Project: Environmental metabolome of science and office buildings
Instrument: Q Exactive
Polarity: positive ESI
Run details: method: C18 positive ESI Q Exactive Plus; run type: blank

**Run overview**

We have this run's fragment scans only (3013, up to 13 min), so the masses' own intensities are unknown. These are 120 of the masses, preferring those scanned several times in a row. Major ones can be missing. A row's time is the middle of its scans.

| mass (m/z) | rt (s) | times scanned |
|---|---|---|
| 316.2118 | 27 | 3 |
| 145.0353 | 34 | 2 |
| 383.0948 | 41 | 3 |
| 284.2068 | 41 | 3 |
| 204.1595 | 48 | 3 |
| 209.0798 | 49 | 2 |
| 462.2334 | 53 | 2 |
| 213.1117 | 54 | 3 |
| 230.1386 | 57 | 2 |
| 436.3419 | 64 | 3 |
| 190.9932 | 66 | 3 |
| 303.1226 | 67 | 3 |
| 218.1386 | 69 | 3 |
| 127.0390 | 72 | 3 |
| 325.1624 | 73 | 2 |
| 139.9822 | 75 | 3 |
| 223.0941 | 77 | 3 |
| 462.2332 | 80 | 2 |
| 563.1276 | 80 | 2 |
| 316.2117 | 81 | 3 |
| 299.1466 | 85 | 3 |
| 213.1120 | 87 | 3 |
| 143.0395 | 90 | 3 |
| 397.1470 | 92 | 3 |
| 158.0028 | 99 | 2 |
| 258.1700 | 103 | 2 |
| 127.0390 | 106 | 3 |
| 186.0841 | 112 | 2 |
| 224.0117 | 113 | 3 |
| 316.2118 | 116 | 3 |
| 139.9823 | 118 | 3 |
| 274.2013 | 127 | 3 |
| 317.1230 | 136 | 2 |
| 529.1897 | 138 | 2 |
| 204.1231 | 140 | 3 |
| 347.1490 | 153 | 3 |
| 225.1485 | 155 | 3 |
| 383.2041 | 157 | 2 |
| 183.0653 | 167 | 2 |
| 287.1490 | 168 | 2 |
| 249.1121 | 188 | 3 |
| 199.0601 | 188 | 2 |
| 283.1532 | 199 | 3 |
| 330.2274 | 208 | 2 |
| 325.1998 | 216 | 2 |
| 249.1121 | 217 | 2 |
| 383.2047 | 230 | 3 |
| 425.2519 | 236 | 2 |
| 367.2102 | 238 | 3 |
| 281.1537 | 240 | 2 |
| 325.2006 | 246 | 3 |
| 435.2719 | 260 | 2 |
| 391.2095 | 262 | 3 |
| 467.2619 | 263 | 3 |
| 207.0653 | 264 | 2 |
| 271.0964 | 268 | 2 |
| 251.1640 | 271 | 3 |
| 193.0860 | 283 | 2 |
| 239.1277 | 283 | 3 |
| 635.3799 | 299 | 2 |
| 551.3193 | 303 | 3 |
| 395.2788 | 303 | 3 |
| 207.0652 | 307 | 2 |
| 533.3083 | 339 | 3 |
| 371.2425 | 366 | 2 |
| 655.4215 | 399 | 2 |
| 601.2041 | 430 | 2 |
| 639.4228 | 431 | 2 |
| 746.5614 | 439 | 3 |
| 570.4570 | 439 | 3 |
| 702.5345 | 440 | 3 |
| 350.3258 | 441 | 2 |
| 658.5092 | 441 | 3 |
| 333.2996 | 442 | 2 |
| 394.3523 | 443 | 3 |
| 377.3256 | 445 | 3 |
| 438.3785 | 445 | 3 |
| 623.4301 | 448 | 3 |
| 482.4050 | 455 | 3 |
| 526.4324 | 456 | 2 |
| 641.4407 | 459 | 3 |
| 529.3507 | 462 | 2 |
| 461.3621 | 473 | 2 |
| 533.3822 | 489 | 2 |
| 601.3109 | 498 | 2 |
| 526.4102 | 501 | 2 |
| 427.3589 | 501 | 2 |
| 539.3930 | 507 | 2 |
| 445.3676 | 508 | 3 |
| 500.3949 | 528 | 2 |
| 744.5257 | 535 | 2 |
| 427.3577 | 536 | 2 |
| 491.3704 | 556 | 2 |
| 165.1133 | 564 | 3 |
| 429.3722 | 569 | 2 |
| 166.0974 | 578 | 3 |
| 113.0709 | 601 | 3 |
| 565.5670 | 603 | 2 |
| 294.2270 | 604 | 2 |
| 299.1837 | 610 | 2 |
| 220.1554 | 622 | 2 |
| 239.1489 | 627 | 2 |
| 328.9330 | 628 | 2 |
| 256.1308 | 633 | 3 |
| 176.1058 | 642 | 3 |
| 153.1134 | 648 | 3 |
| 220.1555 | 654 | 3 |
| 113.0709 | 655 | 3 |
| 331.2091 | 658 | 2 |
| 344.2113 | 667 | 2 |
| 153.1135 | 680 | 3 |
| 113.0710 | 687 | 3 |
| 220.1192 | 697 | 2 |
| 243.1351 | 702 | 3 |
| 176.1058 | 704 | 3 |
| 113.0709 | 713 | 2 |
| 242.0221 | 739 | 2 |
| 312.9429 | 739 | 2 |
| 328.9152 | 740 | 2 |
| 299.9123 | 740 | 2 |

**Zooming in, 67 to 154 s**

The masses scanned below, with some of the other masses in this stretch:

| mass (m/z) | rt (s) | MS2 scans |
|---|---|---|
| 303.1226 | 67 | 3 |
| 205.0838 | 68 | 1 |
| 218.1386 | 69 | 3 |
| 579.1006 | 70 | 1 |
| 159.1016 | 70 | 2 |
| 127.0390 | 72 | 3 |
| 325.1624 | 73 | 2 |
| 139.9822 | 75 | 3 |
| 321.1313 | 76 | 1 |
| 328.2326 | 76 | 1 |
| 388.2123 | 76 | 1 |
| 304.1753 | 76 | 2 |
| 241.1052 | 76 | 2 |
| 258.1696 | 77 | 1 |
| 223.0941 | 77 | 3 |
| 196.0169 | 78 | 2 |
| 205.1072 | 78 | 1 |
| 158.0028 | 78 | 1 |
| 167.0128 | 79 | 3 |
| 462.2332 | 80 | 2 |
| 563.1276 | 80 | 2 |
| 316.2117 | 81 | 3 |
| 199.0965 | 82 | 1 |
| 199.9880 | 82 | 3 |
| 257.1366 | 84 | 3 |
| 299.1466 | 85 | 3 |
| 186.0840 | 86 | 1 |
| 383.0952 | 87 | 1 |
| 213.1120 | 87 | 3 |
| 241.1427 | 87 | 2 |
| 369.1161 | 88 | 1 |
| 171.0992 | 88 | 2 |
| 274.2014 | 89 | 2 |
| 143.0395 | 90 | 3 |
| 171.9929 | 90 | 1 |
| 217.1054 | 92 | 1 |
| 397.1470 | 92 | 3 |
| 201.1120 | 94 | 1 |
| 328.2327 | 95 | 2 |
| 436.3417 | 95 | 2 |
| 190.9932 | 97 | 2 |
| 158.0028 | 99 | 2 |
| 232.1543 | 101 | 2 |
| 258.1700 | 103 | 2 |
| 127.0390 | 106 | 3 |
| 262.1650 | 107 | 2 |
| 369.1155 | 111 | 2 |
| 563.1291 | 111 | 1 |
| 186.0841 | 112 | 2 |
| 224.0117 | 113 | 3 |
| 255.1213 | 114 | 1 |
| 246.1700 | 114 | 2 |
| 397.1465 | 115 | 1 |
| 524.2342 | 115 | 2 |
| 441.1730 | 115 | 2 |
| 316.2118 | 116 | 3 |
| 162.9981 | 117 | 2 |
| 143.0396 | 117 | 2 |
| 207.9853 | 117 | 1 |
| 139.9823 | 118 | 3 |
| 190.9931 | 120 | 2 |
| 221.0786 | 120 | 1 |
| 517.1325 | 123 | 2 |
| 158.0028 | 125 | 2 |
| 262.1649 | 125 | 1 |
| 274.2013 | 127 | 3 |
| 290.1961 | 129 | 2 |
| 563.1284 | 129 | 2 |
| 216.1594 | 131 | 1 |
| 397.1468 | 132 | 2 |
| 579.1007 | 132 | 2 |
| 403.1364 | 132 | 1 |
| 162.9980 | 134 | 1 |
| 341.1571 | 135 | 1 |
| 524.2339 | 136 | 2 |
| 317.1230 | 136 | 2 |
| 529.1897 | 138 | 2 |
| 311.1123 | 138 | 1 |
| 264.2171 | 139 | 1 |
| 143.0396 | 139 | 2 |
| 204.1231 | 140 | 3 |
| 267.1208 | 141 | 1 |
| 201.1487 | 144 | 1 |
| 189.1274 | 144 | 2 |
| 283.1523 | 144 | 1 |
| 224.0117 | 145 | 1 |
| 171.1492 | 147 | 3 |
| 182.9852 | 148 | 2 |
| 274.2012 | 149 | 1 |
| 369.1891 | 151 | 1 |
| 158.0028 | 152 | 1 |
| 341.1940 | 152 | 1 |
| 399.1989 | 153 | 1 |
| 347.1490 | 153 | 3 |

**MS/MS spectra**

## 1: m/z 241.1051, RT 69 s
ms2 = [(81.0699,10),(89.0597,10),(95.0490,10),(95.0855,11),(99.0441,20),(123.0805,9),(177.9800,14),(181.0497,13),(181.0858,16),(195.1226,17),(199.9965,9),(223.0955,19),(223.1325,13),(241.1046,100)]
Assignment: Losses from the precursor: H2O to 223.0955. Fragments with one fitting formula: 99.0441 C5H7O2+, 95.0855 C7H11+, 95.0490 C6H7O+, 89.0597 C4H9O2+, 81.0699 C6H9+. Often a marker: 89.0597 (polyethylene glycol unit); isomers are possible.

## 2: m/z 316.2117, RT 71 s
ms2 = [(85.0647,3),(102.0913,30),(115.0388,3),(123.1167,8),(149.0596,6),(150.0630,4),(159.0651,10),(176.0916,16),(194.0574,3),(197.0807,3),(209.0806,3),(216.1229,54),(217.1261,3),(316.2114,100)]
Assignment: Tentatively COC(=O)CCC(=O)OCCN1C(C)(C)CC(O)CC1(C)C (C16H29NO5, [M+H]+).
Chance of each structure for C16H29NO5 [M+H]+: COC(=O)CCC(=O)OCCN1C(C)(C)CC(O)CC1(C)C: 0.62; C=C(CC(=O)OC)OOCCN1C(C)(C)CC(O)CC1(C)C: 0.06; COC(=O)CCC(=O)OCCN1C(C)(C)CCC(O)C1(C)C: 0.03; none of these: 0.29
Annotated peaks: 85.0647 = C5H9O+; 102.0913 = C5H12NO+; 115.0388 = C5H7O3+; 123.1167 = C9H15+; 149.0596 = C9H9O2+; 159.0651 = C7H11O4+; 176.0916 = C7H14NO4+; 216.1229 = C10H18NO4+; 316.2114 = C16H30NO5+ (precursor)

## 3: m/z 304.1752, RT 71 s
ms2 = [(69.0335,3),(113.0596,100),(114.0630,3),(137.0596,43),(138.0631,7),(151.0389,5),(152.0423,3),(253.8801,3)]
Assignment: [M+NH4]+ of C14H22O6, probably C=C(C)C(=O)OCCOCCOCCOC(=O)C(=C)C. Likely class: Carboxylic acids and derivatives.
Chance of each structure for C14H22O6 [M+NH4]+: C=C(C)C(=O)OCCOCCOCCOC(=O)C(=C)C: 0.76; none of these: 0.24
Annotated peaks: 113.0596 = C6H9O2+ (piece *CCOC(=O)C(=C)C); 137.0596 = C8H9O2+; 151.0389 = C8H7O3+

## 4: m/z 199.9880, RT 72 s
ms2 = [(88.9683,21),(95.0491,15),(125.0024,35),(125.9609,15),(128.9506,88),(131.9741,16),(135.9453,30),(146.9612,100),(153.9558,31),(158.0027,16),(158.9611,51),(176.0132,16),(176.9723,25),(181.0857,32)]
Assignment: Likely iron adduct ion: FeC5H8N2O3+.

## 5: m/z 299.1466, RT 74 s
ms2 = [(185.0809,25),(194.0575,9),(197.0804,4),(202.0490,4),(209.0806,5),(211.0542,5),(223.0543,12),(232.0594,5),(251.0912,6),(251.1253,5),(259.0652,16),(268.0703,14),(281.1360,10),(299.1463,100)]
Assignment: Best ion formula, uncertain: C13H24NaO6+.

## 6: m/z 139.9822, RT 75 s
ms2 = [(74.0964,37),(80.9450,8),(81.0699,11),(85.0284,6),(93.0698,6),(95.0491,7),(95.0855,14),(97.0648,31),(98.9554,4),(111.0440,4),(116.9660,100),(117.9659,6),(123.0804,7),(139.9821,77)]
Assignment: Not annotated.

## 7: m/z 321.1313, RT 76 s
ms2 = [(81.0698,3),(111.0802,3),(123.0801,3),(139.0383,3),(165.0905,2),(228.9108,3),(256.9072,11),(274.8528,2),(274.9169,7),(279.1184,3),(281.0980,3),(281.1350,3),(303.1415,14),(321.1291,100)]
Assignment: Best ion formula, uncertain: C15H22NaO6+. This scan alone may not settle the call.

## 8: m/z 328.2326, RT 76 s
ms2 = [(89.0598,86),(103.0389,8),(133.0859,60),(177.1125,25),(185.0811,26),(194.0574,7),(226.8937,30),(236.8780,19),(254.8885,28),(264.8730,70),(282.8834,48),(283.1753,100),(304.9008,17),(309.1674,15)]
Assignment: Best ion formula, uncertain: C14H34NO7+.
Chance of each structure for C14H30O7 [M+NH4]+: CCOCCOCCOCCOCCOCCOCCO: 0.28; CCC(O)COCCOCCOCCOCCOCCO: 0.07; none of these: 0.65
Annotated peaks: 89.0598 = C4H9O2+; 103.0389 = C4H7O3+; 133.0859 = C6H13O3+; 177.1125 = C8H17O4+; 283.1753 = C12H27O7+ (C2H7N lost)

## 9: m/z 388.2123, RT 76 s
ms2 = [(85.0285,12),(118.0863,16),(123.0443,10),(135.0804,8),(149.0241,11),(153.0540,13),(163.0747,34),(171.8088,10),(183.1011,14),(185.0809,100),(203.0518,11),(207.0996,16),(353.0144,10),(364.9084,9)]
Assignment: Best ion formula, uncertain: C22H30NO5+.
Chance of each structure for C22H29NO5 [M+H]+: CCOC(=O)c1cc(C(C)(C)C)oc1CNC(=O)c1c(C)oc2c1CCCC2: 0.16; none of these: 0.84
Annotated peaks: 85.0285 = C4H5O2+; 118.0863 = C5H12NO2+; 123.0443 = C7H7O2+; 135.0804 = C9H11O+; 149.0241 = C8H5O3+; 153.0540 = C8H9O3+; 163.0747 = C10H11O2+; 183.1011 = C10H15O3+; 185.0809 = C9H13O4+

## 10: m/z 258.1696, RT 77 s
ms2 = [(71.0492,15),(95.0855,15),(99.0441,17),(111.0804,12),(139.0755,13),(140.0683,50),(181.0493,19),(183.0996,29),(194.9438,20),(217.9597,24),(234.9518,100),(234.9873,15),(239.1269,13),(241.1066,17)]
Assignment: Best ion formula, uncertain: C13H24NO4+. Much of the strong signal is not assigned to this ion.

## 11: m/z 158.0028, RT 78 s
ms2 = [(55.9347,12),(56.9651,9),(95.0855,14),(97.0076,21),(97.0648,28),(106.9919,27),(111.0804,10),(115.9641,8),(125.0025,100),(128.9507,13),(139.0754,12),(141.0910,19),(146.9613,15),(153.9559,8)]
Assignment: Unassigned.

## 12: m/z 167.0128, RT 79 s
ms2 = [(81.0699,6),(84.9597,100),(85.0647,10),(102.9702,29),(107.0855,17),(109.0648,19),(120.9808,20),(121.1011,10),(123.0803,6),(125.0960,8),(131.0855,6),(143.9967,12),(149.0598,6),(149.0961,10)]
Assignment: Likely calcium adduct ion: CaC5H7N2O2+.

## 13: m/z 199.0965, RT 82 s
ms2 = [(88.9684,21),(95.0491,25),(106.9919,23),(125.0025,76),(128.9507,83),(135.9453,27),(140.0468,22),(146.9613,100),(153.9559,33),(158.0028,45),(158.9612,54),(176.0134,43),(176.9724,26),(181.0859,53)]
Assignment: Ion C10H15O4+, likely [M+H]+ of C10H14O4; structure open. Much of the strong signal is not assigned to this ion.

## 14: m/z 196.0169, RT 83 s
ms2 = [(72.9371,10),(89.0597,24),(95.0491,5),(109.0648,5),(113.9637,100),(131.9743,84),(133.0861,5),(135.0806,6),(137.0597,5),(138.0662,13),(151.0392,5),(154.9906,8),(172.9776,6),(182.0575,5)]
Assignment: Likely iron adduct ion: FeC6H10N3O+.

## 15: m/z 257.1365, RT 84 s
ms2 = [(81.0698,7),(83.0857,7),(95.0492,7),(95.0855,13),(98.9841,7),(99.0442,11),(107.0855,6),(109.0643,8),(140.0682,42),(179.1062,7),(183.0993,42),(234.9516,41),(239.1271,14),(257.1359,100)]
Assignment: Losses from the precursor: H2O to 239.1271. Fragments with one fitting formula: 109.0643 C7H9O+, 107.0855 C8H11+, 99.0442 C5H7O2+, 95.0855 C7H11+, 95.0492 C6H7O+, 83.0857 C6H11+, 81.0698 C6H9+.

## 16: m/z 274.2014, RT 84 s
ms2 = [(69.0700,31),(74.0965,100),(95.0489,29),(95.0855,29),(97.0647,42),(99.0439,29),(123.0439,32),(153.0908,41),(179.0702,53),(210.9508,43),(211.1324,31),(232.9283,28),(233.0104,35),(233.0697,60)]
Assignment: Ion formula C14H28NO4+; adduct and structure open.

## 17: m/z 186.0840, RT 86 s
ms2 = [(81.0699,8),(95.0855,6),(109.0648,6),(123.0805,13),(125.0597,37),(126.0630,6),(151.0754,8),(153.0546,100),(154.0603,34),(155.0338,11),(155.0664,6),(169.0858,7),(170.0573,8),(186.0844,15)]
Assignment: Ion C9H13O4+, likely [M+H]+ of C9H12O4; structure open. The selected precursor is its M+1 isotope peak.

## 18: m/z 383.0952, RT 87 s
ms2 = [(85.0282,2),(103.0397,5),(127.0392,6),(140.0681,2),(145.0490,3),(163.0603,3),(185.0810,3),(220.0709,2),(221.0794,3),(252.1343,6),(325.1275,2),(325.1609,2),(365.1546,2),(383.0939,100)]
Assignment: Best ion formula, uncertain: C15H20NaO10+. This scan alone may not settle the call.
Annotated peaks: 85.0282 = C4H5O2+; 103.0397 = C4H7O3+; 127.0392 = C6H7O3+; 145.0490 = C6H9O4+; 163.0603 = C6H11O5+; 185.0810 = C9H13O4+; 220.0709 = C10H13NaO4+•; 383.0939 = C15H20NaO10+ (precursor)

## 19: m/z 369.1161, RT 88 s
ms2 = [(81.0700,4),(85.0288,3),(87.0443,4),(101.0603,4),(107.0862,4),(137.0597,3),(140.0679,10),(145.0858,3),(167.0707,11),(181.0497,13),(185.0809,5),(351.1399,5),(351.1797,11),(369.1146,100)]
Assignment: Best ion formula, uncertain: C15H22NaO9+. This scan alone may not settle the call.
Chance of each structure for C15H22O9 [M+Na]+: aucubin, OCC1=CC(O)C2C=COC(OC3OC(CO)C(O)C(O)C3O)C12: 0.33; none of these: 0.67
Annotated peaks: 81.0700 = C6H9+; 85.0288 = C4H5O2+; 87.0443 = C4H7O2+; 101.0603 = C5H9O2+; 107.0862 = C8H11+; 137.0597 = C8H9O2+; 145.0858 = C7H13O3+; 167.0707 = C9H11O3+; 181.0497 = C9H9O4+; 185.0809 = C9H13O4+; 369.1146 = C15H22NaO9+ (precursor)

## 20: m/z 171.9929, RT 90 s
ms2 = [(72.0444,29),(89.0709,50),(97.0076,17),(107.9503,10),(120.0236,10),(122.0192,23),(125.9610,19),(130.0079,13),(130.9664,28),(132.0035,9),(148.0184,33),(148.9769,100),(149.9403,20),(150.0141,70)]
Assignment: Likely iron adduct ion: FeC4H8N2O2+. This scan alone may not settle the call.

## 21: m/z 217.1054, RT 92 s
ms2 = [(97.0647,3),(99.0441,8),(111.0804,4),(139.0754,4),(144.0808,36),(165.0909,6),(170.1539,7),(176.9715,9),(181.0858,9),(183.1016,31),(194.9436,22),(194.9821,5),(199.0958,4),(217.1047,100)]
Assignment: Losses from the precursor: H2O to 199.0958. Fragments with one fitting formula: 139.0754 C8H11O2+, 111.0804 C7H11O+, 99.0441 C5H7O2+, 97.0647 C6H9O+.

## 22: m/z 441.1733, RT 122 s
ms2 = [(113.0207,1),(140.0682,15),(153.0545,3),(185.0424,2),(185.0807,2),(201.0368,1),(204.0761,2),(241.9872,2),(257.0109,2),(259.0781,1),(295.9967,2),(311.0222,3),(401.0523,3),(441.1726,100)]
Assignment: Ion C19H30NaO10+, likely [M+Na]+ of C19H30O10; structure open.

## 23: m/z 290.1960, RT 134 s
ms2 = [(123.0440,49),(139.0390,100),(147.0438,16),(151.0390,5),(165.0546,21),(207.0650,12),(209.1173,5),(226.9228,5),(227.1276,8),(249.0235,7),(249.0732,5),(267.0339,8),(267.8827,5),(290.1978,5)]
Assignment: Best ion formula, uncertain: C14H28NO5+. This scan alone may not settle the call.
Annotated peaks: 123.0440 = C7H7O2+; 139.0390 = C7H7O3+; 147.0438 = C9H7O2+; 151.0390 = C8H7O3+; 209.1173 = C12H17O3+; 227.1276 = C12H19O4+; 290.1978 = C14H28NO5+ (precursor)

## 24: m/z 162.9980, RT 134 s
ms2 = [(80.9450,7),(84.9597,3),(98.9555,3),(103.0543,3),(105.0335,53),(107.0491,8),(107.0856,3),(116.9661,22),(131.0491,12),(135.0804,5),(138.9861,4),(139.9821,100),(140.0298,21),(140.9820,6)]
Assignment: Likely inorganic or metal-containing ion. This scan alone may not settle the call.

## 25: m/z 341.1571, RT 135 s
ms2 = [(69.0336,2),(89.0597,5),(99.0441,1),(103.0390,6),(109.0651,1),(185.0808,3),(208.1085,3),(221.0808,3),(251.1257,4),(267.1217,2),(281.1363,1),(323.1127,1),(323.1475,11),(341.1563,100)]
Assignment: Best ion formula, uncertain: C15H26NaO7+.
Annotated peaks: 69.0336 = C4H5O+; 89.0597 = C4H9O2+; 99.0441 = C5H7O2+; 103.0390 = C4H7O3+; 109.0651 = C7H9O+; 185.0808 = C9H13O4+; 208.1085 = C12H16O3+•; 221.0808 = C12H13O4+; 251.1257 = C12H20NaO4+ (C3H6O3 lost); 267.1217 = C14H19O5+; 281.1363 = C13H22NaO5+ (C2H4O2 lost); 323.1475 = C15H24NaO6+ (H2O lost); 341.1563 = C15H26NaO7+ (precursor)

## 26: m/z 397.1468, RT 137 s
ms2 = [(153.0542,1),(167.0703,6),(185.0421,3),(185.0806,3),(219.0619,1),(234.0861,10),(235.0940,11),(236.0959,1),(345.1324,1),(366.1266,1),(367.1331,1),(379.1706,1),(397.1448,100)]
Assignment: Tentatively Dihydrosyringin, COc1cc(CCCO)cc(OC)c1OC1OC(CO)C(O)C(O)C1O or a related isomer (C17H26O9, [M+Na]+).
Chance of each structure for C17H26O9 [M+Na]+: Dihydrosyringin, COc1cc(CCCO)cc(OC)c1OC1OC(CO)C(O)C(O)C1O: 0.41; none of these: 0.59
Annotated peaks: 153.0542 = C8H9O3+; 167.0703 = C9H11O3+; 185.0421 = C6H10NaO5+; 185.0806 = C9H13O4+; 219.0619 = C10H12NaO4+; 234.0861 = C11H15NaO4+•; 235.0940 = C11H16NaO4+; 397.1448 = C17H26NaO9+ (precursor)

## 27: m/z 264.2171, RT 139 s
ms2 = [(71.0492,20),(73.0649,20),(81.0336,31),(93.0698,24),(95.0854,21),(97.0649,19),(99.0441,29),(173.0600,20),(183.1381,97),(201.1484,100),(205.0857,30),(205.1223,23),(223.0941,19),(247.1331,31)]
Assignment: Ion C13H30NO4+, likely [M+NH4]+ of C13H26O4; structure open.
Annotated peaks: 71.0492 = C4H7O+; 73.0649 = C4H9O+; 81.0336 = C5H5O+; 93.0698 = C7H9+; 95.0854 = C7H11+; 97.0649 = C6H9O+; 99.0441 = C5H7O2+; 183.1381 = C11H19O2+; 201.1484 = C11H21O3+

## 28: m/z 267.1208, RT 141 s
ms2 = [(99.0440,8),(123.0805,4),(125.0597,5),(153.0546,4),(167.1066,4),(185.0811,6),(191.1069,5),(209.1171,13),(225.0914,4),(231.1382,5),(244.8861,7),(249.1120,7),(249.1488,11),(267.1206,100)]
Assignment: Ion C12H20NaO5+, likely [M+Na]+ of C12H20O5; structure open. This scan alone may not settle the call.
Annotated peaks: 99.0440 = C5H7O2+; 123.0805 = C8H11O+; 125.0597 = C7H9O2+; 153.0546 = C8H9O3+; 167.1066 = C10H15O2+; 185.0811 = C9H13O4+ (C3H7NaO lost); 191.1069 = C12H15O2+; 209.1171 = C12H17O3+; 267.1206 = C12H20NaO5+ (precursor)

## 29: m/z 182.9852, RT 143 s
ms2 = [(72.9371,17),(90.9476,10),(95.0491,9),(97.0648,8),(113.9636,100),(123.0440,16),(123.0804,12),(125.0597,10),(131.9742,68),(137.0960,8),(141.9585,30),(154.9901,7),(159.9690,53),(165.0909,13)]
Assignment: Likely iron adduct ion: FeC5H7N2O2+. This scan alone may not settle the call.

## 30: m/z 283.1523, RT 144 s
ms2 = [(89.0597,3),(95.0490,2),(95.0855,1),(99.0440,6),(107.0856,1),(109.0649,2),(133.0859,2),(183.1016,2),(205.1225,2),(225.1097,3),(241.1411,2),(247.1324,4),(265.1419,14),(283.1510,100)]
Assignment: Losses from the precursor: H2O to 265.1419, C2H2O to 241.1411. Fragments with one fitting formula: 133.0859 C6H13O3+, 109.0649 C7H9O+, 107.0856 C8H11+, 99.0440 C5H7O2+, 95.0855 C7H11+, 95.0490 C6H7O+, 89.0597 C4H9O2+. Often a marker: 133.0859 (polyethylene glycol unit), 89.0597 (polyethylene glycol unit); isomers are possible. Candidate ion formulas, none certain: C13H24NaO5+, score 0.29.

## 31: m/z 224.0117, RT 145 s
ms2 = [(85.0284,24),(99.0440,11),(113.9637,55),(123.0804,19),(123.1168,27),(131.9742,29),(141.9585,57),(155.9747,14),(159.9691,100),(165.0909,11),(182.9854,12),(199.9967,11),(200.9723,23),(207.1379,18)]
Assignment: Likely iron adduct ion: FeC7H10N3O2+.

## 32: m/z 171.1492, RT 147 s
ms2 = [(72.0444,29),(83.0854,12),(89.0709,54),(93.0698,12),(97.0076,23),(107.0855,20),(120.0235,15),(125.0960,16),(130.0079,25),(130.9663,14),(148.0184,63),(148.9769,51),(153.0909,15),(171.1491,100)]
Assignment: Best ion formula, uncertain: C9H19N2O+. This scan alone may not settle the call.

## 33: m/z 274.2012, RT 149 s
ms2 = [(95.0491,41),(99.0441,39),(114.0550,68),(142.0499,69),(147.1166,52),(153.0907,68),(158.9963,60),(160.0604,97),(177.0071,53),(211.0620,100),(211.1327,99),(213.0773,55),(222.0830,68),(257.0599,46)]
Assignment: Best ion formula, uncertain: C14H28NO4+.

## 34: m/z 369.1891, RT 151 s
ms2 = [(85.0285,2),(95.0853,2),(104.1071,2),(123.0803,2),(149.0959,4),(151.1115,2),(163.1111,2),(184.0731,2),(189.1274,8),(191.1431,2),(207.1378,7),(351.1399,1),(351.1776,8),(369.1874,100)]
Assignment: Losses from the precursor: H2O to 351.1776. Fragments with one fitting formula: 151.1115 C10H15O+, 149.0959 C10H13O+, 123.0803 C8H11O+, 104.1071 C5H14NO+, 95.0853 C7H11+, 85.0285 C4H5O2+. Often a marker: 104.1071 (choline); isomers are possible.

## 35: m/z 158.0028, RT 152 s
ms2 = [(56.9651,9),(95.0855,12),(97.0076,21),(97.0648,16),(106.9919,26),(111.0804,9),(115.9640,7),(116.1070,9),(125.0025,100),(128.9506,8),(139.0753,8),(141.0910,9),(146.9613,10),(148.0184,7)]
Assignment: Not annotated.

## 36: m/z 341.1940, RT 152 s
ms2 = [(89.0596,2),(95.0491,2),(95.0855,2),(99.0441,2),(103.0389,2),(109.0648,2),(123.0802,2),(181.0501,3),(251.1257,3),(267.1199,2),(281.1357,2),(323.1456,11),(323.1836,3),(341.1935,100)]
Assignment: Losses from the precursor: H2O to 323.1836. Fragments with one fitting formula: 123.0802 C8H11O+, 109.0648 C7H9O+, 103.0389 C4H7O3+, 99.0441 C5H7O2+, 95.0855 C7H11+, 95.0491 C6H7O+, 89.0596 C4H9O2+. Often a marker: 89.0596 (polyethylene glycol unit); isomers are possible.

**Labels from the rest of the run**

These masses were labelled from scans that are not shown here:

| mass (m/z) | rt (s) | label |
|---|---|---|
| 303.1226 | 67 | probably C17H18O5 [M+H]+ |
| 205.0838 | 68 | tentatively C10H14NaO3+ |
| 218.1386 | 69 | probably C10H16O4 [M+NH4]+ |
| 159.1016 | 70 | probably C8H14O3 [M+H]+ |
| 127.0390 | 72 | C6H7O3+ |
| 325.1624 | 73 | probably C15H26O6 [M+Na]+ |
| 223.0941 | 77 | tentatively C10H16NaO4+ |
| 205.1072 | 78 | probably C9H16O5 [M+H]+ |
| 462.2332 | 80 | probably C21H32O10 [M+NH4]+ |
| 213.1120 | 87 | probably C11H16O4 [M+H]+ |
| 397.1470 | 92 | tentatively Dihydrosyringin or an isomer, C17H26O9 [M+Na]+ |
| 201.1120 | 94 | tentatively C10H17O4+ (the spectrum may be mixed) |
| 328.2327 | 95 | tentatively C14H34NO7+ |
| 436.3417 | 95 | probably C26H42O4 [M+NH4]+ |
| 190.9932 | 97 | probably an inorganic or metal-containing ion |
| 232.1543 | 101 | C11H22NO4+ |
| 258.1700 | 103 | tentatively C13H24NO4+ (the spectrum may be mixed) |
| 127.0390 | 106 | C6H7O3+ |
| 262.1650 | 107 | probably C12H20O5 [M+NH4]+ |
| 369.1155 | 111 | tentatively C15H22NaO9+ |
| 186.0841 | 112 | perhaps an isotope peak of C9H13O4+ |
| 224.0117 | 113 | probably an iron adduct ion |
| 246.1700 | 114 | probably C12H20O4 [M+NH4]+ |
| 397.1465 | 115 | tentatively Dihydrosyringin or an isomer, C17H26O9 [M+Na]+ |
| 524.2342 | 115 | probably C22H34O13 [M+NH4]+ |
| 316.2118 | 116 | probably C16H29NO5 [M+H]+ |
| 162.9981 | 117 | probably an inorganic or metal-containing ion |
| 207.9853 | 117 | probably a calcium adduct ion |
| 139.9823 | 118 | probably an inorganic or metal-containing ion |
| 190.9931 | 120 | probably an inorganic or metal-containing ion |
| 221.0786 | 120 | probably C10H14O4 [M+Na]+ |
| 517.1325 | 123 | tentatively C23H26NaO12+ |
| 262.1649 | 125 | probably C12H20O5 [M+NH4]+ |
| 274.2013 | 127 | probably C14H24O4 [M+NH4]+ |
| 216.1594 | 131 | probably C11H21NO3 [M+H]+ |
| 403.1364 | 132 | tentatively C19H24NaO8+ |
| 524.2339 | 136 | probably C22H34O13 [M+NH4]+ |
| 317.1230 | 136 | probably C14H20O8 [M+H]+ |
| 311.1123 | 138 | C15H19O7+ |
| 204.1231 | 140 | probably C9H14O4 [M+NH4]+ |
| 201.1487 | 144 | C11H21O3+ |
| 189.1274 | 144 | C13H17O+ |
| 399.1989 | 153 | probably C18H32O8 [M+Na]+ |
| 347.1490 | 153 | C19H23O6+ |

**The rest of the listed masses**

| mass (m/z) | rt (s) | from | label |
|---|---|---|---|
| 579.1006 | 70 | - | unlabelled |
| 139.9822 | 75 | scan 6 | unlabelled |
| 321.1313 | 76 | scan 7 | tentatively C15H22NaO6+ |
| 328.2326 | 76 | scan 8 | tentatively C14H34NO7+ |
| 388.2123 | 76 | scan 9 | tentatively C22H30NO5+ |
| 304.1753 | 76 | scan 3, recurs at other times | likely C=C(C)C(=O)OCCOCCOCCOC(=O)C(=C)C, C14H22O6 [M+NH4]+, usually a lab contaminant (perhaps background, or a peak's tail) |
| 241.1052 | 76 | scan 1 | unlabelled |
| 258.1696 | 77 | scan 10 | tentatively C13H24NO4+ (the spectrum may be mixed) |
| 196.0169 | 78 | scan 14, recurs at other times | probably an iron adduct ion (perhaps background, or a peak's tail) |
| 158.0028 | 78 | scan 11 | unlabelled |
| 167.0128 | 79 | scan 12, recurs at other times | probably a calcium adduct ion (perhaps background, or a peak's tail) |
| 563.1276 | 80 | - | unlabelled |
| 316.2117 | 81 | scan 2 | tentatively COC(=O)CCC(=O)OCCN1C(C)(C)CC(O)CC1(C)C, C16H29NO5 [M+H]+, usually a lab contaminant |
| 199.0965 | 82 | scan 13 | probably C10H14O4 [M+H]+ (the spectrum may be mixed) |
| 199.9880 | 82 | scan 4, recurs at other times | probably an iron adduct ion (perhaps background, or a peak's tail) |
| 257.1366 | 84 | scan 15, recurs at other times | unlabelled (perhaps background, or a peak's tail) |
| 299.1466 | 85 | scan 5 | tentatively C13H24NaO6+ |
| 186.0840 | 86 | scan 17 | perhaps an isotope peak of C9H13O4+ |
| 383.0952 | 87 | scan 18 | tentatively C15H20NaO10+ |
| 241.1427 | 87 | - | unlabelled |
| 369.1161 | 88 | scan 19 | tentatively C15H22NaO9+ |
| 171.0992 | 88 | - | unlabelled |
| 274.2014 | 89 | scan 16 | probably C14H28NO4+ |
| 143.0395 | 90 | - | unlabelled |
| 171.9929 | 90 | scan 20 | probably an iron adduct ion |
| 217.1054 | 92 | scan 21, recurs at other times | unlabelled (perhaps background, or a peak's tail) |
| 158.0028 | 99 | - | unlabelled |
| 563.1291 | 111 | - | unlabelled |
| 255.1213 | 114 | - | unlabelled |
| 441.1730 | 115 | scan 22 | probably C19H30O10 [M+Na]+ |
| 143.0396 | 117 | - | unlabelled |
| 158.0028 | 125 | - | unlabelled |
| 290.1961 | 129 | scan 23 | tentatively C14H28NO5+ |
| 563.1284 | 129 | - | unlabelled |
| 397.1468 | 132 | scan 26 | tentatively Dihydrosyringin or an isomer, C17H26O9 [M+Na]+ |
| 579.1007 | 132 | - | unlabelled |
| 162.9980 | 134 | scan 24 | probably an inorganic or metal-containing ion |
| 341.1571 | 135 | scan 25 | tentatively C15H26NaO7+ |
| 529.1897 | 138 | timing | probably [M+Na]+ of the molecule that gives 524.2339 (C22H34O13) |
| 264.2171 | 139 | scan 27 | probably C13H26O4 [M+NH4]+ |
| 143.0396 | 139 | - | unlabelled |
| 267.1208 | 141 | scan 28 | probably C12H20O5 [M+Na]+ |
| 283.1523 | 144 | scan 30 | unlabelled |
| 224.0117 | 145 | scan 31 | probably an iron adduct ion |
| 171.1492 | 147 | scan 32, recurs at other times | tentatively C9H19N2O+ (perhaps background, or a peak's tail) |
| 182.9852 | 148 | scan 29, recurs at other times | probably an iron adduct ion (perhaps background, or a peak's tail) |
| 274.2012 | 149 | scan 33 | tentatively C14H28NO4+ |
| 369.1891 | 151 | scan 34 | unlabelled |
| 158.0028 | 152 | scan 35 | unlabelled |
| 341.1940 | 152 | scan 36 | unlabelled |

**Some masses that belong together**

- At 136 s, 2 masses probably come from one molecule, C22H34O13: 524.2339 [M+NH4]+ and 529.1897 [M+Na]+.